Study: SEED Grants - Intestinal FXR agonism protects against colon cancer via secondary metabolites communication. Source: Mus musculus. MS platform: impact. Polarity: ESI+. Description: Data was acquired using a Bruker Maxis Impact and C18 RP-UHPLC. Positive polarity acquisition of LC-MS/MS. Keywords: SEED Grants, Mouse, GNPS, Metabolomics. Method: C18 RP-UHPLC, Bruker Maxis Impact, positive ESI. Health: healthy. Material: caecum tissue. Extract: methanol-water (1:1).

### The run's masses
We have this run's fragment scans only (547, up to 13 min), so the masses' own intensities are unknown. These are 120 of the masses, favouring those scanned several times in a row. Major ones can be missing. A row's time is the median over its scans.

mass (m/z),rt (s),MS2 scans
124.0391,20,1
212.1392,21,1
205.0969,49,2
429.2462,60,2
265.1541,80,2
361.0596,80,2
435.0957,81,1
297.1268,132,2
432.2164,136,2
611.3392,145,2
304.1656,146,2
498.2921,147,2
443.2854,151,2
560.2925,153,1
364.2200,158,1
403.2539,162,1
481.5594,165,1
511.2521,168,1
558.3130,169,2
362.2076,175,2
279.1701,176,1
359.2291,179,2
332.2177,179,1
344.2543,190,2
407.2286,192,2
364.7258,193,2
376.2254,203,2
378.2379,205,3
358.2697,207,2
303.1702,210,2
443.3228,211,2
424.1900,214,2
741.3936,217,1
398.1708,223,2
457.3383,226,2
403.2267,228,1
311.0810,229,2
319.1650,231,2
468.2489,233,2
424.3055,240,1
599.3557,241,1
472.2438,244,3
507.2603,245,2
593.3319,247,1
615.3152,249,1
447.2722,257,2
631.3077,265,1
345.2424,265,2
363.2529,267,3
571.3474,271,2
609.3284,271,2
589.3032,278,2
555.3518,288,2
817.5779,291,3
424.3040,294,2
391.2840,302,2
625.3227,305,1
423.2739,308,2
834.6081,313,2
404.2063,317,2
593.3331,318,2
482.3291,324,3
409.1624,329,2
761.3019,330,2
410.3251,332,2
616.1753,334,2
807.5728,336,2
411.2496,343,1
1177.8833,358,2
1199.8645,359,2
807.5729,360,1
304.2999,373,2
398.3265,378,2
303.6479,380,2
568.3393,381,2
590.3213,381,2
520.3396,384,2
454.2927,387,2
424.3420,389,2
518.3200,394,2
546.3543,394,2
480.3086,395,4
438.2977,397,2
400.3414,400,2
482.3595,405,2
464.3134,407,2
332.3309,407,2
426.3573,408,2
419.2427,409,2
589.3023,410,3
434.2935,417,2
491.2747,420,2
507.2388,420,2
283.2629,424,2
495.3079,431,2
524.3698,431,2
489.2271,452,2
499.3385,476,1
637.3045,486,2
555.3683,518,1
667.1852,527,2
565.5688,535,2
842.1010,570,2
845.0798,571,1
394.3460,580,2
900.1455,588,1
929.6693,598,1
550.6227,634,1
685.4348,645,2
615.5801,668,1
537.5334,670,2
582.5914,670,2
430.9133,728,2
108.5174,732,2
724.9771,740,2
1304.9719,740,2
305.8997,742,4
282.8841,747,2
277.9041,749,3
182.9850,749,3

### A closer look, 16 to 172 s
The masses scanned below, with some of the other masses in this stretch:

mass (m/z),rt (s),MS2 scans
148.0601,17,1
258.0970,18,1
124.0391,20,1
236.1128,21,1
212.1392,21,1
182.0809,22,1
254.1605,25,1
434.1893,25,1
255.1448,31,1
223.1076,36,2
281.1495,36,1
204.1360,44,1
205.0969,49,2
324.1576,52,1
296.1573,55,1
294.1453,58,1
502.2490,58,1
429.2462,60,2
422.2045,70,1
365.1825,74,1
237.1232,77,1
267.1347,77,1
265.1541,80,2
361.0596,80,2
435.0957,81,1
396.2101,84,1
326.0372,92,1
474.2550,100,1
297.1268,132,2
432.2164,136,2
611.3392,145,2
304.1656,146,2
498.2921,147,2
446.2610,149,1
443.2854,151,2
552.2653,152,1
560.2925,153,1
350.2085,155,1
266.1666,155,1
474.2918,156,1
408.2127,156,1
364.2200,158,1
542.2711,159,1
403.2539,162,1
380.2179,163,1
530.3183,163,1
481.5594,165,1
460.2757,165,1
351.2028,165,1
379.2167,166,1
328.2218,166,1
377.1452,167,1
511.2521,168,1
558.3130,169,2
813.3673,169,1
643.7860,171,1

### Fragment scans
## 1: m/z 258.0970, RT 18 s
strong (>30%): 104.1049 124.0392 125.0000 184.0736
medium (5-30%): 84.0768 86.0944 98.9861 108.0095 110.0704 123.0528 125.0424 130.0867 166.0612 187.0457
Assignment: Low-mass fragments fit 124.0392 C6H6NO2+, 110.0704 C5H8N3+. Often a marker: 110.0704 (histidine immonium); isomers are possible. Formula: undetermined. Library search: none.

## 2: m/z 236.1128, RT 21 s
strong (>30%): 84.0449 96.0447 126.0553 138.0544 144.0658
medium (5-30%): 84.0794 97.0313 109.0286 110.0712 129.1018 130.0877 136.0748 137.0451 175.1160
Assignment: [M+H]+ of C9H17NO6; a weak lead is Methyl 2-acetamido-2-deoxy-glucopyranoside, COC1OC(CO)C(O)C(O)C1NC(C)=O or something close to it. Estimated probability 0.59.
Candidates for C9H17NO6 [M+H]+, with the chance of each: Methyl 2-acetamido-2-deoxy-glucopyranoside, COC1OC(CO)C(O)C(O)C1NC(C)=O: 0.24 | COC1C(O)C(CO)OC(O)C1NC(C)=O: 0.22 | COC1C(CO)OC(O)C(NC(C)=O)C1O: 0.04 | not listed: 0.50
Annotated peaks: 84.0449: C4H6NO+ | 96.0447: C5H6NO+ | 109.0286: C6H5O2+ | 126.0553: C6H8NO2+ | 136.0748: C8H10NO+ | 138.0544: C7H8NO2+ | 144.0658: C6H10NO3+

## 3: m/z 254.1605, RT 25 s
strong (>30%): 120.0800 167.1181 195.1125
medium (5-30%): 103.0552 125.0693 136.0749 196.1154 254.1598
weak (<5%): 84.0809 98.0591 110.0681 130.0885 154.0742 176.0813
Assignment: [M+H]+ of C11H19N5O2; a weak lead is Verpacamide A, NC(N)=NCCCC1NC(=O)C2CCCN2C1=O or something close to it. Estimated probability 0.68.
Annotated peaks: 98.0591: C5H8NO+ | 120.0800: C8H10N+ | 136.0749: C8H10NO+ | 167.1181: C9H15N2O+ | 176.0813: C9H10N3O+ | 195.1125: C10H15N2O2+ | 254.1598: C11H20N5O2+ (precursor)

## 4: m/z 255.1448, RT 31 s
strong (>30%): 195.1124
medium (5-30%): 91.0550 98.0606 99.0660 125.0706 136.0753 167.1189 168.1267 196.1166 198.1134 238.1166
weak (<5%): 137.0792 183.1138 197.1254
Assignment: Ranked ion formulas (unconfirmed): C11H19N4O3+ 0.70. If right, neutral C11H18N4O3, [M+H]+. If C11H19N4O3+: assigned product ions: 195.1124 C10H15N2O2+, 136.0753 C8H10NO+, 125.0706 C6H9N2O+, 98.0606 C5H8NO+, 91.0550 C7H7+. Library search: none.

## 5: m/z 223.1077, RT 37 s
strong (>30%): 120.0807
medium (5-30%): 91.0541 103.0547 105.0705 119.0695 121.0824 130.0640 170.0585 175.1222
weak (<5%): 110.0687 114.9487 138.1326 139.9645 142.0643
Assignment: C11H15N2O3+; most likely C11H14N2O3 as [M+H]+. No structure assigned. Estimated probability 0.79. Class: Carboxylic acids and derivatives.
Candidates for C11H14N2O3 [M+H]+, with the chance of each: Glycyl-phenylalanine, NCC(=O)NC(Cc1ccccc1)C(=O)O: 0.10 | not listed: 0.90
Annotated peaks: 91.0541: C7H7+ | 103.0547: C8H7+ | 105.0705: C8H9+ | 119.0695: C5H11O3+ | 120.0807: C8H10N+ | 130.0640: C9H8N+ | 142.0643: C10H8N+

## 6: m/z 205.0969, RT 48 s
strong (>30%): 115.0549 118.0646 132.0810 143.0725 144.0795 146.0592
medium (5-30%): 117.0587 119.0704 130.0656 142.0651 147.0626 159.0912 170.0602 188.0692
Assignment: Level 2: Tryptophan | C11H12N2O2 | [M+H]+ | NC(Cc1c[nH]c2ccccc12)C(=O)O.
Annotated peaks: 115.0549: C9H7+ | 118.0646: C8H8N+ (*c1c[nH]c2ccccc12) | 130.0656: C9H8N+ indolylmethyl (quinolinium) | 132.0810: C9H10N+ (*Cc1c[nH]c2ccccc12) | 142.0651: C10H8N+ | 143.0725: C10H9N+• | 144.0795: C10H10N+ | 146.0592: C9H8NO+ | 159.0912: C10H11N2+ tryptophan immonium | 170.0602: C11H8NO+ | 188.0692: C11H10NO2+

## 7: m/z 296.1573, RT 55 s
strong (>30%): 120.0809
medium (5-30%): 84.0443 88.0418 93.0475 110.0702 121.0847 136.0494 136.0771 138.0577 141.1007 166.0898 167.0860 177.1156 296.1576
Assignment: Low-mass fragments fit 84.0443 C4H6NO+. Formula: undetermined. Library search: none.

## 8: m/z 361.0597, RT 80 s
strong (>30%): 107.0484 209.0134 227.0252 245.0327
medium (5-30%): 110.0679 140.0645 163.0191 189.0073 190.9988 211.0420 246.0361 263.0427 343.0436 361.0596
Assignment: Formula: undetermined. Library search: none.

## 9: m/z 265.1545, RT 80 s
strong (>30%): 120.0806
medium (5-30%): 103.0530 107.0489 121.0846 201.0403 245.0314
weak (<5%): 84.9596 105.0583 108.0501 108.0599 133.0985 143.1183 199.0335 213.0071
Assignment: C14H21N2O3+; most likely C14H20N2O3 as [M+H]+. No structure assigned. Estimated probability 0.97.
Annotated peaks: 103.0530: C8H7+ | 107.0489: C7H7O+ | 120.0806: C8H10N+ | 143.1183: C7H15N2O+

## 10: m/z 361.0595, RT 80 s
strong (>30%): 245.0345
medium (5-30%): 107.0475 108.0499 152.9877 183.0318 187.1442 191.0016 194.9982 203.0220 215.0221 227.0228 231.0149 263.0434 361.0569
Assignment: Ranked ion formulas (unconfirmed): C15H13N4O5S+ 0.39. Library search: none.

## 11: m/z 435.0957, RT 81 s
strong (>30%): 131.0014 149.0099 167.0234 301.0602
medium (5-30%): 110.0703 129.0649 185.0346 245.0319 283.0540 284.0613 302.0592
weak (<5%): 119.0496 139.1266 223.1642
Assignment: Low-mass fragments fit 129.0649 C5H9N2O2+, 110.0703 C5H8N3+. Formula: undetermined. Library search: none.

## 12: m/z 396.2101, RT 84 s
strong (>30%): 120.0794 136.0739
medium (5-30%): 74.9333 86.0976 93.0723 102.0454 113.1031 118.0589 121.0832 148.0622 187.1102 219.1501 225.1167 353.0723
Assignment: Formula: undetermined. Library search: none.

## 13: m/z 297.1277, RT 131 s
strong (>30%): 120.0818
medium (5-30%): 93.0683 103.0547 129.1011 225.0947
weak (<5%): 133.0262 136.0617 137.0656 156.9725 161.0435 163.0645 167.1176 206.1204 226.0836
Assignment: Tentative composition C14H21N2O3S+. A better scan would help confirm this.

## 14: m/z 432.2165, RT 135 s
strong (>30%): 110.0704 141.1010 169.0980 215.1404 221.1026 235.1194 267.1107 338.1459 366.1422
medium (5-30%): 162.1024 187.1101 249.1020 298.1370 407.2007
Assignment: Low-mass fragments fit 162.1024 C9H12N3+, 110.0704 C5H8N3+. Often a marker: 110.0704 (histidine immonium); isomers are possible. Formula: undetermined. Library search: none.

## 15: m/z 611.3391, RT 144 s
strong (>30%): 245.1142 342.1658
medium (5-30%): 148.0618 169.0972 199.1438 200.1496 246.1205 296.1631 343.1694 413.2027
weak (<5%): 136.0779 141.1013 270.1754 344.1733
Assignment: Low-mass fragments fit 169.0972 C8H13N2O2+. Ranked ion formulas (unconfirmed): C28H47N6O9+ 0.10. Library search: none.

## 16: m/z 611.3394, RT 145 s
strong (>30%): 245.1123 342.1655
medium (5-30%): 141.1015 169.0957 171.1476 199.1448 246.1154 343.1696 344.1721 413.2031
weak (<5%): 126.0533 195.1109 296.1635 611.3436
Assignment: Formula: undetermined. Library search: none.

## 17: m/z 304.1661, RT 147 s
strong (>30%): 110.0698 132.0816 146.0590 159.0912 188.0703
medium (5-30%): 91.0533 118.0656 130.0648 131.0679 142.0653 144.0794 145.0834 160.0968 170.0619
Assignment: [M+H]+ of C16H21N3O3; a weak lead is tryptophylvaline, CC(C)C(NC(=O)C(N)Cc1c[nH]c2ccccc12)C(=O)O or something close to it. A better scan would help confirm this. Estimated probability 0.59.
Annotated peaks: 91.0533: C7H7+ | 118.0656: C8H8N+ | 130.0648: C9H8N+ | 142.0653: C10H8N+ | 146.0590: C9H8NO+ | 159.0912: C10H11N2+ | 188.0703: C11H10NO2+

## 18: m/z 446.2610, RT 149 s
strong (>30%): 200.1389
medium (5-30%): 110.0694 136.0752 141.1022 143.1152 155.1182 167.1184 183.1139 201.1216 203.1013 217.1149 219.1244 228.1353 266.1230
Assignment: Low-mass fragments fit 141.1022 C7H13N2O+, 136.0752 C8H10NO+. Formula: undetermined. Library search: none.

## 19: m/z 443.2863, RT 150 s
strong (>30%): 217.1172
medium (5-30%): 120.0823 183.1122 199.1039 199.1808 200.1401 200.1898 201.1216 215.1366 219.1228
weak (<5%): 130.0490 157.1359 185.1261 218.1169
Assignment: Tentative composition C21H39N4O6+. Estimated probability 0.58.
Annotated peaks: 130.0490: C5H8NO3+ | 183.1122: C9H15N2O2+ | 199.1039: C4H15N4O5+ | 199.1808: C11H23N2O+ | 217.1172: C9H17N2O4+ | 218.1169: C13H16NO2+

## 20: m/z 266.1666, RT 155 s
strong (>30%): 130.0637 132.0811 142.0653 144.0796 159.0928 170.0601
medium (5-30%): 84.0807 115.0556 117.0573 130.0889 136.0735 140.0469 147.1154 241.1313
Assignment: Low-mass fragments fit 142.0653 C10H8N+, 132.0811 C9H10N+, 84.0807 C5H10N+. Often a marker: 84.0807 (lysine or pipecolate immonium); isomers are possible. Formula: undetermined. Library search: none.

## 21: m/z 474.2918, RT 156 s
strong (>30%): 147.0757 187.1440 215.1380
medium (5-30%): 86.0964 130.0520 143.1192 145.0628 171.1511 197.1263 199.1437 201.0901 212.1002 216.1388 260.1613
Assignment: Tentative composition C21H40N5O7+. Estimated probability 0.56.
Annotated peaks: 86.0964: C5H12N+ | 130.0520: C8H6N2+• | 147.0757: C5H11N2O3+ | 187.1440: C9H19N2O2+ | 197.1263: C8H15N5O+• | 199.1437: C10H19N2O2+ | 201.0901: C13H13O2+ | 215.1380: C10H19N2O3+

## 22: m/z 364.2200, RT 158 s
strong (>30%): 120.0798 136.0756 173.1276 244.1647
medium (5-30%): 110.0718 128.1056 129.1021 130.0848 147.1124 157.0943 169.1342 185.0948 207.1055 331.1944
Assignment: Tentative composition C17H31N3NaO4+. Another ion of the same compound would help confirm this. Estimated probability 0.67.
Annotated peaks: 110.0718: C5H8N3+ | 120.0798: C8H10N+ | 129.1021: C6H13N2O+ | 136.0756: C8H10NO+ | 147.1124: C6H15N2O2+ | 157.0943: C5H14N2NaO2+ | 173.1276: C8H17N2O2+ | 185.0948: C13H13O+ | 244.1647: C11H22N3O3+

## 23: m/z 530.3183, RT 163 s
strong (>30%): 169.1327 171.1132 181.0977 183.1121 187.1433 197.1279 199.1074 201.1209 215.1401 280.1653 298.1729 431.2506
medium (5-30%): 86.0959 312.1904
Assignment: Low-mass fragments fit 86.0959 C5H12N+. Often a marker: 86.0959 (leucine or isoleucine immonium); isomers are possible. Formula: undetermined. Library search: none.

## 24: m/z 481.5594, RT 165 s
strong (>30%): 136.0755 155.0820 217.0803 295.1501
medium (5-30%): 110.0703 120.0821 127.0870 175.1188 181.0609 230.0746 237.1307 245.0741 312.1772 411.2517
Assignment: Low-mass fragments fit 136.0755 C8H10NO+. Often a marker: 136.0755 (tyrosine immonium); isomers are possible. Formula: undetermined. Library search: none.

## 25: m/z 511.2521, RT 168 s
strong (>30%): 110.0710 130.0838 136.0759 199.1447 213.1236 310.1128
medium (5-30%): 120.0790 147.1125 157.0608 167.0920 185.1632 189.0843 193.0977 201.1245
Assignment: Low-mass fragments fit 157.0608 C6H9N2O3+, 147.1125 C6H15N2O2+, 136.0759 C8H10NO+, 110.0710 C5H8N3+. Often a marker: 136.0759 (tyrosine immonium), 110.0710 (histidine immonium); isomers are possible. Formula: undetermined. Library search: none.

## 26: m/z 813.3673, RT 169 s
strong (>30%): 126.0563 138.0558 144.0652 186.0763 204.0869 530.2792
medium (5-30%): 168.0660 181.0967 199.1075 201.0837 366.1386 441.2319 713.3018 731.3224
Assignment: Low-mass fragments fit 144.0652 C6H10NO3+. Formula: undetermined. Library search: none.

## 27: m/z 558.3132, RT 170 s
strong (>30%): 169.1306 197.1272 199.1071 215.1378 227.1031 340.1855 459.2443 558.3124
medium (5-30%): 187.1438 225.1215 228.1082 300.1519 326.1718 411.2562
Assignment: C25H44N5O9+; most likely C25H43N5O9 as [M+H]+. No structure assigned. A better scan would help confirm this. Estimated probability 0.92.
Annotated peaks: 187.1438: C9H19N2O2+ | 197.1272: C10H17N2O2+ | 199.1071: C9H15N2O3+ | 215.1378: C10H19N2O3+ | 225.1215: C9H15N5O2+• | 326.1718: C17H26O6+• | 340.1855: C16H26N3O5+ | 459.2443: C20H35N4O8+ | 558.3124: C25H44N5O9+ (precursor)

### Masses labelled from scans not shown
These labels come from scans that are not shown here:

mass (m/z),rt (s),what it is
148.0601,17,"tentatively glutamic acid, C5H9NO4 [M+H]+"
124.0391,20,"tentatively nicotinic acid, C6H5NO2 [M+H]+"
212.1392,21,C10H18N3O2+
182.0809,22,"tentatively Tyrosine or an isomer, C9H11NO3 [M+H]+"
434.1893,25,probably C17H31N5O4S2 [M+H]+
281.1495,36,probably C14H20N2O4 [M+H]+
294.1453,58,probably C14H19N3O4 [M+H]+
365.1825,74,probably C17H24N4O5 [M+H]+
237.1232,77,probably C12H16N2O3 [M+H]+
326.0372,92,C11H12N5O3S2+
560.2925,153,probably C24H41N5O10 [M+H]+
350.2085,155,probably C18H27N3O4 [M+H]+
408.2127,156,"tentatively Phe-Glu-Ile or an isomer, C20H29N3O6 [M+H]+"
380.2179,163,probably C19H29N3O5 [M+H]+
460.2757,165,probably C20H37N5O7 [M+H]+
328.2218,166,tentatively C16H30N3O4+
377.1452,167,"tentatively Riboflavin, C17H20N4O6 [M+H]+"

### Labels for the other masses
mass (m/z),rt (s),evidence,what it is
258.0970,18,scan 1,unassigned
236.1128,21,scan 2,"tentatively Methyl 2-acetamido-2-deoxy-glucopyranoside or an isomer, C9H17NO6 [M+H]+"
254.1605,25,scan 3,"tentatively Verpacamide A or an isomer, C11H19N5O2 [M+H]+"
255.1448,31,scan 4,unassigned
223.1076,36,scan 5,probably C11H14N2O3 [M+H]+
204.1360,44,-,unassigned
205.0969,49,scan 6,"putatively Tryptophan, C11H12N2O2 [M+H]+"
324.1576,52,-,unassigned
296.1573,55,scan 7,unassigned
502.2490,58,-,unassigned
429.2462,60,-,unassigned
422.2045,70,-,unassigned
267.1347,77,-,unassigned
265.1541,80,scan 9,probably C14H20N2O3 [M+H]+
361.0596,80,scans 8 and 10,unassigned
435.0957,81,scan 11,unassigned
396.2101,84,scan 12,unassigned
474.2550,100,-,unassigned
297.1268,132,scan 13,tentatively C14H21N2O3S+
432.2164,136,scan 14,unassigned
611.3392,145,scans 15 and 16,unassigned
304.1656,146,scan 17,"tentatively tryptophylvaline or an isomer, C16H21N3O3 [M+H]+"
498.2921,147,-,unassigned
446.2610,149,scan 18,unassigned
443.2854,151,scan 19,tentatively C21H39N4O6+
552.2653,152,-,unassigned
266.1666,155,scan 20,unassigned
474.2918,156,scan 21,tentatively C21H40N5O7+
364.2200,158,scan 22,tentatively C17H31N3NaO4+
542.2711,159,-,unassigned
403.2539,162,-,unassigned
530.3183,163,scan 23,unassigned
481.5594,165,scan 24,unassigned
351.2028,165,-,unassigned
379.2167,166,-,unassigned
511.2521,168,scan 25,unassigned
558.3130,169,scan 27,probably C25H43N5O9 [M+H]+
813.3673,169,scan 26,unassigned
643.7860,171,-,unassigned